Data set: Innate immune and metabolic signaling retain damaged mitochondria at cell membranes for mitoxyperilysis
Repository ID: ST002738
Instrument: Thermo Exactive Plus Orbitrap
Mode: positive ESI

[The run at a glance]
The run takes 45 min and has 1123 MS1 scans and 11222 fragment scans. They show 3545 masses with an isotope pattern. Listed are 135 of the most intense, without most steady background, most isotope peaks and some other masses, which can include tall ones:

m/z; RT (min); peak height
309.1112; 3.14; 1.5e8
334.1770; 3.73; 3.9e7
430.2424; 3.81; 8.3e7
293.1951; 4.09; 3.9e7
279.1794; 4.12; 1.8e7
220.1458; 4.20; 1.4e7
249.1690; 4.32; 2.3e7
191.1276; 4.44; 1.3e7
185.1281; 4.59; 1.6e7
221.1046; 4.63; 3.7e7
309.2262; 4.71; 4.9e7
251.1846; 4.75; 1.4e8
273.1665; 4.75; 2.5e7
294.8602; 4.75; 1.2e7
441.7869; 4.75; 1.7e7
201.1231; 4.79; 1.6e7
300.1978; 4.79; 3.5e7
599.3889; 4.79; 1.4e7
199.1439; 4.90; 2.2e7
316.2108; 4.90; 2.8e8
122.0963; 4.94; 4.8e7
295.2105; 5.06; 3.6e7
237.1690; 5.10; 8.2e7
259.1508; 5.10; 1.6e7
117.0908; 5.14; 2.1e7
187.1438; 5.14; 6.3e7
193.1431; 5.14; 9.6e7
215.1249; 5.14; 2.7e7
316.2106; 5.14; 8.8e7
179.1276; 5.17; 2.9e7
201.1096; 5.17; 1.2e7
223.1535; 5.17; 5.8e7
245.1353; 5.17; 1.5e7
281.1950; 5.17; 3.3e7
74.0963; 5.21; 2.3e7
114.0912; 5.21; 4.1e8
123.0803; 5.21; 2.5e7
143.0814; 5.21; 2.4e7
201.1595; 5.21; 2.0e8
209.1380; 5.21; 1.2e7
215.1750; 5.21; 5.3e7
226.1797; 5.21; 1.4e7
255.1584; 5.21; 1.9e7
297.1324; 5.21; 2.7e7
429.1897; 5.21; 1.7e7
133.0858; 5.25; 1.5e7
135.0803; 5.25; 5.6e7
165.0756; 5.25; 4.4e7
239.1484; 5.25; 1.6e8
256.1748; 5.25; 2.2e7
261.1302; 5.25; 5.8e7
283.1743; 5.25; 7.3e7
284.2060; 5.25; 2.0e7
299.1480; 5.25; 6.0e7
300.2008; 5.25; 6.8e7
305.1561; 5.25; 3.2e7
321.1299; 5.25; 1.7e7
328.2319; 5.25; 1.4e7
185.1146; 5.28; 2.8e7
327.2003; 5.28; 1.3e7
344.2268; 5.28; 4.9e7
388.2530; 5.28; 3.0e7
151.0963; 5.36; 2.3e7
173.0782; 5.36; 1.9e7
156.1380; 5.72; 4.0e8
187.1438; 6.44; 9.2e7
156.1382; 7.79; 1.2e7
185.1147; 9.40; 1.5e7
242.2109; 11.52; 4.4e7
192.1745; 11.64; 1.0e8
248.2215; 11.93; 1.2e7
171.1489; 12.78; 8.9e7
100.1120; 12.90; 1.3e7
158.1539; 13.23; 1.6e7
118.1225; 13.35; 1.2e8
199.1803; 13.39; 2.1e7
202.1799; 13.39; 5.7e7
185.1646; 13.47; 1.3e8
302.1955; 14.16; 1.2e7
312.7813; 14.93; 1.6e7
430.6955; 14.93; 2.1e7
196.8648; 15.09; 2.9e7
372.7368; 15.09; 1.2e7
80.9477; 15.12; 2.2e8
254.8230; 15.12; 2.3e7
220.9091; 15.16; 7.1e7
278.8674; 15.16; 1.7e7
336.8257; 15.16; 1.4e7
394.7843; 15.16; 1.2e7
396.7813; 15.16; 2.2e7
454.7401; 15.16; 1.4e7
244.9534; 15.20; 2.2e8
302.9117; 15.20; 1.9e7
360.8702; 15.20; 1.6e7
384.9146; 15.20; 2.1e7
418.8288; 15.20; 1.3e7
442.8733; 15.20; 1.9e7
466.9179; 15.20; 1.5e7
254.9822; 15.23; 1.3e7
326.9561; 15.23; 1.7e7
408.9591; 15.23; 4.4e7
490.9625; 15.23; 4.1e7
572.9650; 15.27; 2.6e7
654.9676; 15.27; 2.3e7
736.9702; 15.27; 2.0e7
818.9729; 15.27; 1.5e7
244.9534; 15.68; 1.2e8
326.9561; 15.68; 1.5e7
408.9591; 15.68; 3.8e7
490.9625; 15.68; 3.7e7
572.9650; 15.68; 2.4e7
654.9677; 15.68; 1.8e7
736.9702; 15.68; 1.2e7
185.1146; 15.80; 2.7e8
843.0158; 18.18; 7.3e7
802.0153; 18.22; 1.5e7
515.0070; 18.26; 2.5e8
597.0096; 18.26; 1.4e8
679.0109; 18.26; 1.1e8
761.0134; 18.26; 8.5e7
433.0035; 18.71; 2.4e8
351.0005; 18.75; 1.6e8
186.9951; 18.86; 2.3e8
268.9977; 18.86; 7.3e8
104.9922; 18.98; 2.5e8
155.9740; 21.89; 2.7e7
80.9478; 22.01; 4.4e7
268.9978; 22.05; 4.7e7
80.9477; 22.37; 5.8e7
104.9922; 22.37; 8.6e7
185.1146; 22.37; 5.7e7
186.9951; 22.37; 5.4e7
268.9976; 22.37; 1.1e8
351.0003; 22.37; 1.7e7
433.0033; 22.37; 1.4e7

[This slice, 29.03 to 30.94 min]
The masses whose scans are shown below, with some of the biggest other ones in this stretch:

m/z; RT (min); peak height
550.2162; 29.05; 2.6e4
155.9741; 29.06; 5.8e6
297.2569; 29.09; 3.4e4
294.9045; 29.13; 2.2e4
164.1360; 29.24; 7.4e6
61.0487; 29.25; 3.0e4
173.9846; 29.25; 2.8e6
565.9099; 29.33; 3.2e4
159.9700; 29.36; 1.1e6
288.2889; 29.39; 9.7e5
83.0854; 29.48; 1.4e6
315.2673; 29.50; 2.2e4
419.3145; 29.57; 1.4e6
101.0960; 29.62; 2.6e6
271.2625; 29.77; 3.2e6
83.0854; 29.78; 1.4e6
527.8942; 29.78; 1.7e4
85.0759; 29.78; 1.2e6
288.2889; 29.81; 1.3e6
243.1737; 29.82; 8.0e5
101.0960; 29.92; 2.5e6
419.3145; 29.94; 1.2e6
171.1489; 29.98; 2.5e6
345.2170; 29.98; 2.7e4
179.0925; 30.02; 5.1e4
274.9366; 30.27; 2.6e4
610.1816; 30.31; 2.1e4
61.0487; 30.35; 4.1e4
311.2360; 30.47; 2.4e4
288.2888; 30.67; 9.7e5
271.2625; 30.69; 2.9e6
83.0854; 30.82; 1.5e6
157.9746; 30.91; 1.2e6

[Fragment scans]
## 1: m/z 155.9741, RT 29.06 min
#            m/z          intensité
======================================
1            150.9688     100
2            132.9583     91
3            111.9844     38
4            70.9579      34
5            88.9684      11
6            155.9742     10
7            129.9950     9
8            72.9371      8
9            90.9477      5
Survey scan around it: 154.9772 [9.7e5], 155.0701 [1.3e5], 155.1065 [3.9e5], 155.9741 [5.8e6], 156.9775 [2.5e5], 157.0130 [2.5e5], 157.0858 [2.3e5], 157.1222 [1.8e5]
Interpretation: Likely inorganic or metal-containing ion. Estimated probability 0.80.

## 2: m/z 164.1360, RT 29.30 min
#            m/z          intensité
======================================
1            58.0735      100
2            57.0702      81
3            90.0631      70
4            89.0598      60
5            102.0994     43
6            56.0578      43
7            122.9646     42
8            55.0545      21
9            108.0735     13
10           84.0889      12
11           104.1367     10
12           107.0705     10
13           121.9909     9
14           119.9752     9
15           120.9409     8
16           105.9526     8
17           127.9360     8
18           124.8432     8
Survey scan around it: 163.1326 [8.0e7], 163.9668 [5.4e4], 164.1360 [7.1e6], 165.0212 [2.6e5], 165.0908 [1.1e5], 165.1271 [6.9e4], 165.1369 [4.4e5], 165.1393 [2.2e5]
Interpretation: Precursor loses C4H8 to 108.0735.

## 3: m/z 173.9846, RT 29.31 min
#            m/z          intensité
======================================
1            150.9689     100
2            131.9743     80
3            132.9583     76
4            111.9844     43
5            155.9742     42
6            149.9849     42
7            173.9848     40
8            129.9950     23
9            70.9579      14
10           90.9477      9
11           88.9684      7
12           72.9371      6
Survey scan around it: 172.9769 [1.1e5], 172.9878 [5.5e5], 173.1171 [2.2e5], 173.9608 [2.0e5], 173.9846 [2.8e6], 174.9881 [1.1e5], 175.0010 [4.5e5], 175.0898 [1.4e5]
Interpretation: Likely inorganic or metal-containing ion. Estimated probability 0.80.

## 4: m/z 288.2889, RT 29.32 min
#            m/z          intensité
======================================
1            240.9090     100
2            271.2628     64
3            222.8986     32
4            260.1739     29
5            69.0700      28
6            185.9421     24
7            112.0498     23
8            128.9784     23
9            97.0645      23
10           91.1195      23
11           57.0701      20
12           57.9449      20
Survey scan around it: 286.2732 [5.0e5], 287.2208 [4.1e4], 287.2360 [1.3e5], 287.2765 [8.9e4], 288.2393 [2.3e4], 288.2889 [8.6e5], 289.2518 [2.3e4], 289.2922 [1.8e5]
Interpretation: Ion formula probably C17H38NO2+. Some main peaks are unassigned, so the spectrum may be mixed.

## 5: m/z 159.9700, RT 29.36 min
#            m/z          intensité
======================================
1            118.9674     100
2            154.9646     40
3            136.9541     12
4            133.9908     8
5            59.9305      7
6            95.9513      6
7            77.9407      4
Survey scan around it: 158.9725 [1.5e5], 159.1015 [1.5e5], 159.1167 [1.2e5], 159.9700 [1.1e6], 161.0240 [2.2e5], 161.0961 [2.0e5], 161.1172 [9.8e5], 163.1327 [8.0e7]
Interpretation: Likely inorganic or metal-containing ion. Estimated probability 0.80.

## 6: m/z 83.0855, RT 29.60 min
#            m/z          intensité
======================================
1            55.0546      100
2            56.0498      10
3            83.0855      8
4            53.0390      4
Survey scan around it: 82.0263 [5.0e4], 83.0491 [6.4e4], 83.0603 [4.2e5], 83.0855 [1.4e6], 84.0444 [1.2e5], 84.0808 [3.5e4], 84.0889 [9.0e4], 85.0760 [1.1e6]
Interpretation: Composition C6H11+; not identified further. Possibly formed in the source. Estimated probability 0.99.
Annotated peaks:
  m/z 53.0390 C4H5+
  m/z 55.0546 C4H7+
  m/z 83.0855 C6H11+ precursor

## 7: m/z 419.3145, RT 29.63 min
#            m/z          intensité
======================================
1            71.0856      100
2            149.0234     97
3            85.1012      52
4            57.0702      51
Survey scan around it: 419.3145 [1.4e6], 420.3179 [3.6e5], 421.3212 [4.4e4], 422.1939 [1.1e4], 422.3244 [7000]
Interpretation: Level 4: C26H43O4+.
Annotated peaks:
  m/z 57.0702 C4H9+
  m/z 71.0856 C5H11+
  m/z 85.1012 C6H13+
  m/z 149.0234 C8H5O3+

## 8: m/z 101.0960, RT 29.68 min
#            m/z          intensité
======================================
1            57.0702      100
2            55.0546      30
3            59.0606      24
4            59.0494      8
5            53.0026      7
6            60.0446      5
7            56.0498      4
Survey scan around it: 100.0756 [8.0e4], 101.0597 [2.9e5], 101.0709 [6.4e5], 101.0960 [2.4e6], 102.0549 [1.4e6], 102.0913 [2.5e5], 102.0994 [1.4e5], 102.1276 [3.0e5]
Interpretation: C6H13O+; most likely C6H12O as [M+H]+. No structure assigned. Estimated probability 0.91. Likely class: Organooxygen compounds.
Ranked candidates:
  n-Butyl vinyl ether, C=COCCCC as [M+H]+ 0.16
  2-Butoxyethanol, CCCCOCCO as [M+H-H2O]+ 0.04
  1-ethenoxy-2-methylpropane, C=COCC(C)C as [M+H]+ 0.04
  3-methylpentanal, CCC(C)CC=O as [M+H]+ 0.03
  3,3-Dimethylbutyraldehyde, CC(C)(C)CC=O as [M+H]+ 0.03
  not listed 0.70
Annotated peaks:
  m/z 55.0546 C4H7+
  m/z 57.0702 C4H9+
  m/z 59.0494 C3H7O+

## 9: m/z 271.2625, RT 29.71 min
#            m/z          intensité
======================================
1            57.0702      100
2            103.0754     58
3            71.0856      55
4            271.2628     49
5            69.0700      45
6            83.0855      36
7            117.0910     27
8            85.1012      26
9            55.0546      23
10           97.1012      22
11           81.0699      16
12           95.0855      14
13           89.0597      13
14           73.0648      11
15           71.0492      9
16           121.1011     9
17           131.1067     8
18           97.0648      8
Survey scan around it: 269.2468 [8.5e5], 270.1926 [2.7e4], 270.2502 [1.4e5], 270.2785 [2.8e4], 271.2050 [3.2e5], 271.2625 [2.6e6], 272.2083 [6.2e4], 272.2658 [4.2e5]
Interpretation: Composition C17H35O2+; not identified further. Estimated probability 1.00. Likely class: Fatty Acyls.
Annotated peaks:
  m/z 55.0546 C4H7+
  m/z 57.0702 C4H9+
  m/z 69.0700 C5H9+
  m/z 71.0492 C4H7O+
  m/z 71.0856 C5H11+
  m/z 73.0648 C4H9O+
  m/z 81.0699 C6H9+
  m/z 83.0855 C6H11+
  m/z 85.1012 C6H13+
  m/z 95.0855 C7H11+
  m/z 97.0648 C6H9O+
  m/z 97.1012 C7H13+
  m/z 103.0754 C5H11O2+
  m/z 117.0910 C6H13O2+
  m/z 121.1011 C9H13+
  m/z 131.1067 C7H15O2+
  m/z 271.2628 C17H35O2+ precursor

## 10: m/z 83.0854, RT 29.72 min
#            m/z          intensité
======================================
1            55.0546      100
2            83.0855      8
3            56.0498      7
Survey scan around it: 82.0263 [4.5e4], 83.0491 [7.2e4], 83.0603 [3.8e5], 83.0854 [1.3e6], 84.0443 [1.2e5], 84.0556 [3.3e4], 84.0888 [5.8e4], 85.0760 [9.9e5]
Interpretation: Composition C6H11+; not identified further. Possibly formed in the source. Estimated probability 0.99.
Annotated peaks:
  m/z 55.0546 C4H7+
  m/z 83.0855 C6H11+ precursor

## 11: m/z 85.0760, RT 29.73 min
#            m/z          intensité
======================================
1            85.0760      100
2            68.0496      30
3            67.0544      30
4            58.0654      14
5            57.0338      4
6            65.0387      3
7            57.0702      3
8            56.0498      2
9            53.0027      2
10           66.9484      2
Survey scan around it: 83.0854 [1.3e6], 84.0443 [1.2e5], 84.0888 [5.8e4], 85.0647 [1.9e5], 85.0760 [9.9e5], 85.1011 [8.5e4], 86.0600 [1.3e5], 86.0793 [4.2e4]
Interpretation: C4H9N2+; most likely C4H8N2 as [M+H]+. No structure assigned. Estimated probability 0.95.
Ranked candidates for C4H8N2 [M+H]+:
  4-aminobutanenitrile, N#CCCCN 0.11
  not listed 0.89
Annotated peaks:
  m/z 56.0498 C3H6N+
  m/z 58.0654 C3H8N+
  m/z 68.0496 C4H6N+
  m/z 85.0760 C4H9N2+ precursor

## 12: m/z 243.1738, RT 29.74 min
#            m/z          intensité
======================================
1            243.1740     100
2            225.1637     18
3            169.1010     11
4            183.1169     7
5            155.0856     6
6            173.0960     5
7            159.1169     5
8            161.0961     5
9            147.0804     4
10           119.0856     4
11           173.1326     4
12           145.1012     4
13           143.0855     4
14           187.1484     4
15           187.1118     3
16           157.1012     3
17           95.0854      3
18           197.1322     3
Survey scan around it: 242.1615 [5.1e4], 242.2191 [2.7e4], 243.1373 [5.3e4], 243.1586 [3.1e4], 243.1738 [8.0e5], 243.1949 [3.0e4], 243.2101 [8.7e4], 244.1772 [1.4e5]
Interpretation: Composition C17H23O+; not identified further. Estimated probability 1.00.
Ranked candidates:
  falcarindiol, C=CC(O)C#CC#CC(O)C=CCCCCCCC as [M+H-H2O]+ 0.08
  1,1,4a,6-tetramethyl-2,3,4,9a-tetrahydrofluoren-9-one, Cc1ccc2c(c1)C1(C)CCCC(C)(C)C1C2=O as [M+H]+ 0.05
  not listed 0.87
Annotated peaks:
  m/z 95.0854 C7H11+
  m/z 119.0856 C9H11+
  m/z 143.0855 C11H11+
  m/z 145.1012 C11H13+
  m/z 147.0804 C10H11O+
  m/z 155.0856 C12H11+
  m/z 157.1012 C12H13+
  m/z 159.1169 C12H15+
  m/z 161.0961 C11H13O+
  m/z 169.1010 C13H13+
  m/z 173.0960 C12H13O+
  m/z 173.1326 C13H17+
  m/z 183.1169 C14H15+
  m/z 187.1118 C13H15O+
  m/z 187.1484 C14H19+
  m/z 197.1322 C15H17+
  m/z 225.1637 C17H21+
  m/z 243.1740 C17H23O+ precursor

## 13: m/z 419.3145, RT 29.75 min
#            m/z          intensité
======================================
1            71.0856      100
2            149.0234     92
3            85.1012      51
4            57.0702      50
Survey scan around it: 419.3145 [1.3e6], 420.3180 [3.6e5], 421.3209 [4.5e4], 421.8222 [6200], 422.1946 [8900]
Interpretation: Level 4: C26H43O4+.
Annotated peaks:
  m/z 57.0702 C4H9+
  m/z 71.0856 C5H11+
  m/z 85.1012 C6H13+
  m/z 149.0234 C8H5O3+

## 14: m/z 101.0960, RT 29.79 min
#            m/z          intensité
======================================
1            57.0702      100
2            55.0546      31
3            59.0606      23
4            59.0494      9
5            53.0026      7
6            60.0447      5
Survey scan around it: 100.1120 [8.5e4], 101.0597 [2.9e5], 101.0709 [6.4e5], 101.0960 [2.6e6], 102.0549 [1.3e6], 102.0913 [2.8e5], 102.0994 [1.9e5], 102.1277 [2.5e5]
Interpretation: C6H13O+; most likely C6H12O as [M+H]+. No structure assigned. Estimated probability 0.91. Likely class: Organooxygen compounds.
Ranked candidates:
  n-Butyl vinyl ether, C=COCCCC as [M+H]+ 0.16
  2-Butoxyethanol, CCCCOCCO as [M+H-H2O]+ 0.04
  1-ethenoxy-2-methylpropane, C=COCC(C)C as [M+H]+ 0.04
  3-methylpentanal, CCC(C)CC=O as [M+H]+ 0.03
  3,3-Dimethylbutyraldehyde, CC(C)(C)CC=O as [M+H]+ 0.03
  not listed 0.70
Annotated peaks:
  m/z 55.0546 C4H7+
  m/z 57.0702 C4H9+
  m/z 59.0494 C3H7O+

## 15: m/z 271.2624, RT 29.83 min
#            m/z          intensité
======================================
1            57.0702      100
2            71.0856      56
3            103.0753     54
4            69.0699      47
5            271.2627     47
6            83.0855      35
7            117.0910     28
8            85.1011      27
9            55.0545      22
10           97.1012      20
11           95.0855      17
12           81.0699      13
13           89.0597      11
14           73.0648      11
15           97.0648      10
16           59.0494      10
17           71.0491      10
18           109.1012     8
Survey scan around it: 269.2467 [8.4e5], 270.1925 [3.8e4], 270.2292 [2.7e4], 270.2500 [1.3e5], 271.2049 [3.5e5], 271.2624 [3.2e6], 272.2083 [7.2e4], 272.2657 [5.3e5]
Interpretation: Composition C17H35O2+; not identified further. Estimated probability 1.00.
Annotated peaks:
  m/z 55.0545 C4H7+
  m/z 57.0702 C4H9+
  m/z 59.0494 C3H7O+
  m/z 69.0699 C5H9+
  m/z 71.0491 C4H7O+
  m/z 71.0856 C5H11+
  m/z 73.0648 C4H9O+
  m/z 81.0699 C6H9+
  m/z 83.0855 C6H11+
  m/z 85.1011 C6H13+
  m/z 95.0855 C7H11+
  m/z 97.0648 C6H9O+
  m/z 97.1012 C7H13+
  m/z 103.0753 C5H11O2+
  m/z 109.1012 C8H13+
  m/z 117.0910 C6H13O2+
  m/z 271.2627 C17H35O2+ precursor

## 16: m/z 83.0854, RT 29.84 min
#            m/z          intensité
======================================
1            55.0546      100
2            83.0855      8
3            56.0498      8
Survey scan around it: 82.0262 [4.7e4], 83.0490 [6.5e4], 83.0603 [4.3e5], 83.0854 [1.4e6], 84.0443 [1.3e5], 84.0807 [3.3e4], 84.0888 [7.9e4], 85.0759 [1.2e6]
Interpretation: Composition C6H11+; not identified further. Possibly formed in the source. Estimated probability 0.99.
Annotated peaks:
  m/z 55.0546 C4H7+
  m/z 83.0855 C6H11+ precursor

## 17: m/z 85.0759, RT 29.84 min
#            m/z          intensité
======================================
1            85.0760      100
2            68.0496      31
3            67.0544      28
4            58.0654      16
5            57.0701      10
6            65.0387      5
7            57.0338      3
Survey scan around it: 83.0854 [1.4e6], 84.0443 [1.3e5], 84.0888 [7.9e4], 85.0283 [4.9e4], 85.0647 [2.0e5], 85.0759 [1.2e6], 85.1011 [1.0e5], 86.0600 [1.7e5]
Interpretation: C4H9N2+; most likely C4H8N2 as [M+H]+. No structure assigned. Estimated probability 0.95.
Ranked candidates for C4H8N2 [M+H]+:
  4-aminobutanenitrile, N#CCCCN 0.11
  not listed 0.89
Annotated peaks:
  m/z 58.0654 C3H8N+
  m/z 68.0496 C4H6N+
  m/z 85.0760 C4H9N2+ precursor

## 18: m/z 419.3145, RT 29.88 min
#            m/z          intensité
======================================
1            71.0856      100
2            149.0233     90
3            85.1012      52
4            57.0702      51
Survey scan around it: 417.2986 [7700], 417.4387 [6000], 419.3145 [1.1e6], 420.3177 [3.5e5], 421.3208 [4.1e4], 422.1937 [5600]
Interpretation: Level 4: C26H43O4+.
Annotated peaks:
  m/z 57.0702 C4H9+
  m/z 71.0856 C5H11+
  m/z 85.1012 C6H13+
  m/z 149.0233 C8H5O3+

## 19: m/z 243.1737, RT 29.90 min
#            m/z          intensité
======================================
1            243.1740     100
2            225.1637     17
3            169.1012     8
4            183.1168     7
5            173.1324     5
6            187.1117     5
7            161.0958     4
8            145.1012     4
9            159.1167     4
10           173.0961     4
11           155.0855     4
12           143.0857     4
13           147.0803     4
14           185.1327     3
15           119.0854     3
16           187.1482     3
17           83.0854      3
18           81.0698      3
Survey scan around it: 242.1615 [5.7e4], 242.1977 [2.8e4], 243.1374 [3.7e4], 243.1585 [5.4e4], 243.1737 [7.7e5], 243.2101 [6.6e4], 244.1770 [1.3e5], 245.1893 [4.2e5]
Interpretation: Composition C17H23O+; not identified further. Estimated probability 1.00.
Ranked candidates:
  falcarindiol, C=CC(O)C#CC#CC(O)C=CCCCCCCC as [M+H-H2O]+ 0.08
  1,1,4a,6-tetramethyl-2,3,4,9a-tetrahydrofluoren-9-one, Cc1ccc2c(c1)C1(C)CCCC(C)(C)C1C2=O as [M+H]+ 0.05
  not listed 0.87
Annotated peaks:
  m/z 81.0698 C6H9+
  m/z 83.0854 C6H11+
  m/z 119.0854 C9H11+
  m/z 143.0857 C11H11+
  m/z 145.1012 C11H13+
  m/z 147.0803 C10H11O+
  m/z 155.0855 C12H11+
  m/z 159.1167 C12H15+
  m/z 161.0958 C11H13O+
  m/z 169.1012 C13H13+
  m/z 173.0961 C12H13O+
  m/z 173.1324 C13H17+
  m/z 183.1168 C14H15+
  m/z 185.1327 C14H17+
  m/z 187.1117 C13H15O+
  m/z 187.1482 C14H19+
  m/z 225.1637 C17H21+
  m/z 243.1740 C17H23O+ precursor

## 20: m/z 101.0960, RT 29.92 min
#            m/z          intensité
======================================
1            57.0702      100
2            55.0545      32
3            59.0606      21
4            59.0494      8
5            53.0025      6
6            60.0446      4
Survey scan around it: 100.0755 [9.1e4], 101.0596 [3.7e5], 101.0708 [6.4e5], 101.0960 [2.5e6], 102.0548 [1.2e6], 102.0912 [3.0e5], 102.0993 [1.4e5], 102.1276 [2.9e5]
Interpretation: C6H13O+; most likely C6H12O as [M+H]+. No structure assigned. Estimated probability 0.91. Likely class: Organooxygen compounds.
Ranked candidates:
  n-Butyl vinyl ether, C=COCCCC as [M+H]+ 0.16
  2-Butoxyethanol, CCCCOCCO as [M+H-H2O]+ 0.04
  1-ethenoxy-2-methylpropane, C=COCC(C)C as [M+H]+ 0.04
  3-methylpentanal, CCC(C)CC=O as [M+H]+ 0.03
  3,3-Dimethylbutyraldehyde, CC(C)(C)CC=O as [M+H]+ 0.03
  not listed 0.70
Annotated peaks:
  m/z 55.0545 C4H7+
  m/z 57.0702 C4H9+
  m/z 59.0494 C3H7O+

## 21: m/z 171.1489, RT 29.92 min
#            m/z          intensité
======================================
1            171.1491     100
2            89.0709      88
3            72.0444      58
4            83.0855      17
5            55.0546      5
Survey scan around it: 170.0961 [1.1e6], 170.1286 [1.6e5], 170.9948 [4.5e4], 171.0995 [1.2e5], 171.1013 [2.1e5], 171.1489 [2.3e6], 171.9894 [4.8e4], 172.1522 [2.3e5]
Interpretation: C9H19N2O+; most likely C9H18N2O as [M+H]+. No structure assigned. Estimated probability 0.89.
Ranked candidates for C9H18N2O [M+H]+:
  3-Cyclohexyl-1,1-dimethylurea, CN(C)C(=O)NC1CCCCC1 0.28
  not listed 0.72
Annotated peaks:
  m/z 55.0546 C4H7+
  m/z 72.0444 C3H6NO+
  m/z 83.0855 C6H11+
  m/z 89.0709 C3H9N2O+
  m/z 171.1491 C9H19N2O+ precursor

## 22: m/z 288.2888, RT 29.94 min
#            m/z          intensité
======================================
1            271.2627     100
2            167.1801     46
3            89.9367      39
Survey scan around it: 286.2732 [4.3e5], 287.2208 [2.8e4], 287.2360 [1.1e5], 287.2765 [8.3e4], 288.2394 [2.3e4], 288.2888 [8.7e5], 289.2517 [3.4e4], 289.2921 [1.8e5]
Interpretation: Composition C17H38NO2+; not identified further. Estimated probability 1.00.
Ranked candidates for C17H34O2 [M+NH4]+:
  FA 17:0, CCCCCCCCCCCCCCCCC(=O)O 0.26
  not listed 0.74
Annotated peaks:
  m/z 271.2627 C17H35O2+

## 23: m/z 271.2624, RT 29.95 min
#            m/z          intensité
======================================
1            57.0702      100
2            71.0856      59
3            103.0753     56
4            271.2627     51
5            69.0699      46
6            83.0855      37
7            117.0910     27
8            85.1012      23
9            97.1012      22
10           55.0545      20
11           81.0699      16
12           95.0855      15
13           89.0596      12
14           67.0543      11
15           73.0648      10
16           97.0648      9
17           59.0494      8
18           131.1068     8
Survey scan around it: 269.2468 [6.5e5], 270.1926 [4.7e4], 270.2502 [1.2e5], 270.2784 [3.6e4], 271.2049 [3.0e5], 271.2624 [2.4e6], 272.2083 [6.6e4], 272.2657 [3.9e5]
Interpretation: Composition C17H35O2+; not identified further. Estimated probability 1.00. Likely class: Fatty Acyls.
Annotated peaks:
  m/z 55.0545 C4H7+
  m/z 57.0702 C4H9+
  m/z 59.0494 C3H7O+
  m/z 67.0543 C5H7+
  m/z 69.0699 C5H9+
  m/z 71.0856 C5H11+
  m/z 73.0648 C4H9O+
  m/z 81.0699 C6H9+
  m/z 83.0855 C6H11+
  m/z 85.1012 C6H13+
  m/z 95.0855 C7H11+
  m/z 97.0648 C6H9O+
  m/z 97.1012 C7H13+
  m/z 103.0753 C5H11O2+
  m/z 117.0910 C6H13O2+
  m/z 131.1068 C7H15O2+
  m/z 271.2627 C17H35O2+ precursor

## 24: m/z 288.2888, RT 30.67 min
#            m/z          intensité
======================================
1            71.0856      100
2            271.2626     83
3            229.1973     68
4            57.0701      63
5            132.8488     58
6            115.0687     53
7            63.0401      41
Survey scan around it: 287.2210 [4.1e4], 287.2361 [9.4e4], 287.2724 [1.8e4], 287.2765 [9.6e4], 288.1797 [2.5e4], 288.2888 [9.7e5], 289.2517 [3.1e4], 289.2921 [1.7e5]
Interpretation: Composition C17H38NO2+; not identified further. Estimated probability 1.00.
Annotated peaks:
  m/z 57.0701 C4H9+
  m/z 71.0856 C5H11+
  m/z 271.2626 C17H35O2+

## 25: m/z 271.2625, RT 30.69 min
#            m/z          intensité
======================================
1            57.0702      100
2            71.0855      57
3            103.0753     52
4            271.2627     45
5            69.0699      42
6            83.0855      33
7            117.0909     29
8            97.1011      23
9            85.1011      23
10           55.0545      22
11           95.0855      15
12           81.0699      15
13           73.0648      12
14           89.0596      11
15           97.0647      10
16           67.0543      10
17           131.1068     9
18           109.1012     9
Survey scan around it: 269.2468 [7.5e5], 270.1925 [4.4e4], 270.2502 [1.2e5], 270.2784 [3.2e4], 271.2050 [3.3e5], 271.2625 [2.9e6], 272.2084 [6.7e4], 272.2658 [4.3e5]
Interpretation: Composition C17H35O2+; not identified further. Estimated probability 1.00. Likely class: Fatty Acyls.
Annotated peaks:
  m/z 55.0545 C4H7+
  m/z 57.0702 C4H9+
  m/z 67.0543 C5H7+
  m/z 69.0699 C5H9+
  m/z 71.0855 C5H11+
  m/z 73.0648 C4H9O+
  m/z 81.0699 C6H9+
  m/z 83.0855 C6H11+
  m/z 85.1011 C6H13+
  m/z 95.0855 C7H11+
  m/z 97.0647 C6H9O+
  m/z 97.1011 C7H13+
  m/z 103.0753 C5H11O2+
  m/z 109.1012 C8H13+
  m/z 117.0909 C6H13O2+
  m/z 131.1068 C7H15O2+
  m/z 271.2627 C17H35O2+ precursor

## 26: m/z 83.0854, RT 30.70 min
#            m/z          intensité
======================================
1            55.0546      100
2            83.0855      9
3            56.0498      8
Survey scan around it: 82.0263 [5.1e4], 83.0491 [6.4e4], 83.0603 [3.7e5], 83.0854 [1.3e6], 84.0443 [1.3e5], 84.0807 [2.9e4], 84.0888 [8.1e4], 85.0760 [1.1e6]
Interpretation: Composition C6H11+; not identified further. Possibly formed in the source. Estimated probability 0.99.
Annotated peaks:
  m/z 55.0546 C4H7+
  m/z 83.0855 C6H11+ precursor

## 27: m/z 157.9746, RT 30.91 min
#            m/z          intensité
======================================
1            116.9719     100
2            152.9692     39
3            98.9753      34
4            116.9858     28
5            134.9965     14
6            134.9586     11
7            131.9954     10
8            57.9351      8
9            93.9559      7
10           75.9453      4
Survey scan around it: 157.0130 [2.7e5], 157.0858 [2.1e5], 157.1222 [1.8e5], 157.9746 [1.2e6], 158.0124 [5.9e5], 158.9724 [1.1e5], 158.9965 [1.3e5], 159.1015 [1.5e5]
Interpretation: Likely inorganic or metal-containing ion. Estimated probability 0.80.

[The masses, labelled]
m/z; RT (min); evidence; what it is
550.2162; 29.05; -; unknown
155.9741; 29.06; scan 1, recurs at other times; probably an inorganic or metal-containing ion (perhaps background, or a peak's tail)
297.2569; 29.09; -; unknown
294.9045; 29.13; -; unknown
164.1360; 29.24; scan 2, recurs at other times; unknown (perhaps background, or a peak's tail)
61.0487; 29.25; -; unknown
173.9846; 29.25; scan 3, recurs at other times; probably an inorganic or metal-containing ion (perhaps background, or a peak's tail)
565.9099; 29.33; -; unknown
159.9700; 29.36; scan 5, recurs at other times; probably an inorganic or metal-containing ion (perhaps background, or a peak's tail)
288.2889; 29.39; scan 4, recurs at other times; tentatively C17H38NO2+ (the spectrum may be mixed) (perhaps background, or a peak's tail)
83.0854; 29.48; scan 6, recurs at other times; C6H11+ (perhaps background, or a peak's tail)
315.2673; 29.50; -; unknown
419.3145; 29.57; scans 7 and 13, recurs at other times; C26H43O4+ (perhaps background, or a peak's tail)
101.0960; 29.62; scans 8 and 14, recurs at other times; probably C6H12O [M+H]+ (perhaps background, or a peak's tail)
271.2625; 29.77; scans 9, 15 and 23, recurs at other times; C17H35O2+ (perhaps background, or a peak's tail)
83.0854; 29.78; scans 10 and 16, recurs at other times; C6H11+ (perhaps background, or a peak's tail)
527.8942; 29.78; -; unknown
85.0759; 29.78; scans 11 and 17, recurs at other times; probably C4H8N2 [M+H]+ (perhaps background, or a peak's tail)
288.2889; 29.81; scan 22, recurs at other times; C17H38NO2+ (perhaps background, or a peak's tail)
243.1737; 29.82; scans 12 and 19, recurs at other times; C17H23O+ (perhaps background, or a peak's tail)
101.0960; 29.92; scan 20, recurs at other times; probably C6H12O [M+H]+ (perhaps background, or a peak's tail)
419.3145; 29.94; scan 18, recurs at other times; C26H43O4+ (perhaps background, or a peak's tail)
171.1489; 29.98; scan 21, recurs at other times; probably C9H18N2O [M+H]+ (perhaps background, or a peak's tail)
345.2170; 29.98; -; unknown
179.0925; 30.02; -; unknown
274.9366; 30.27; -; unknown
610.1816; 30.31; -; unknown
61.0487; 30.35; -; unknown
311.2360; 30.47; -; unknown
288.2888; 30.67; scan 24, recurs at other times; C17H38NO2+ (perhaps background, or a peak's tail)
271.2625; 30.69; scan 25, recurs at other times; C17H35O2+ (perhaps background, or a peak's tail)
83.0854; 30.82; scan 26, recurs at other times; C6H11+ (perhaps background, or a peak's tail)
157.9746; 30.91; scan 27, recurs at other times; probably an inorganic or metal-containing ion (perhaps background, or a peak's tail)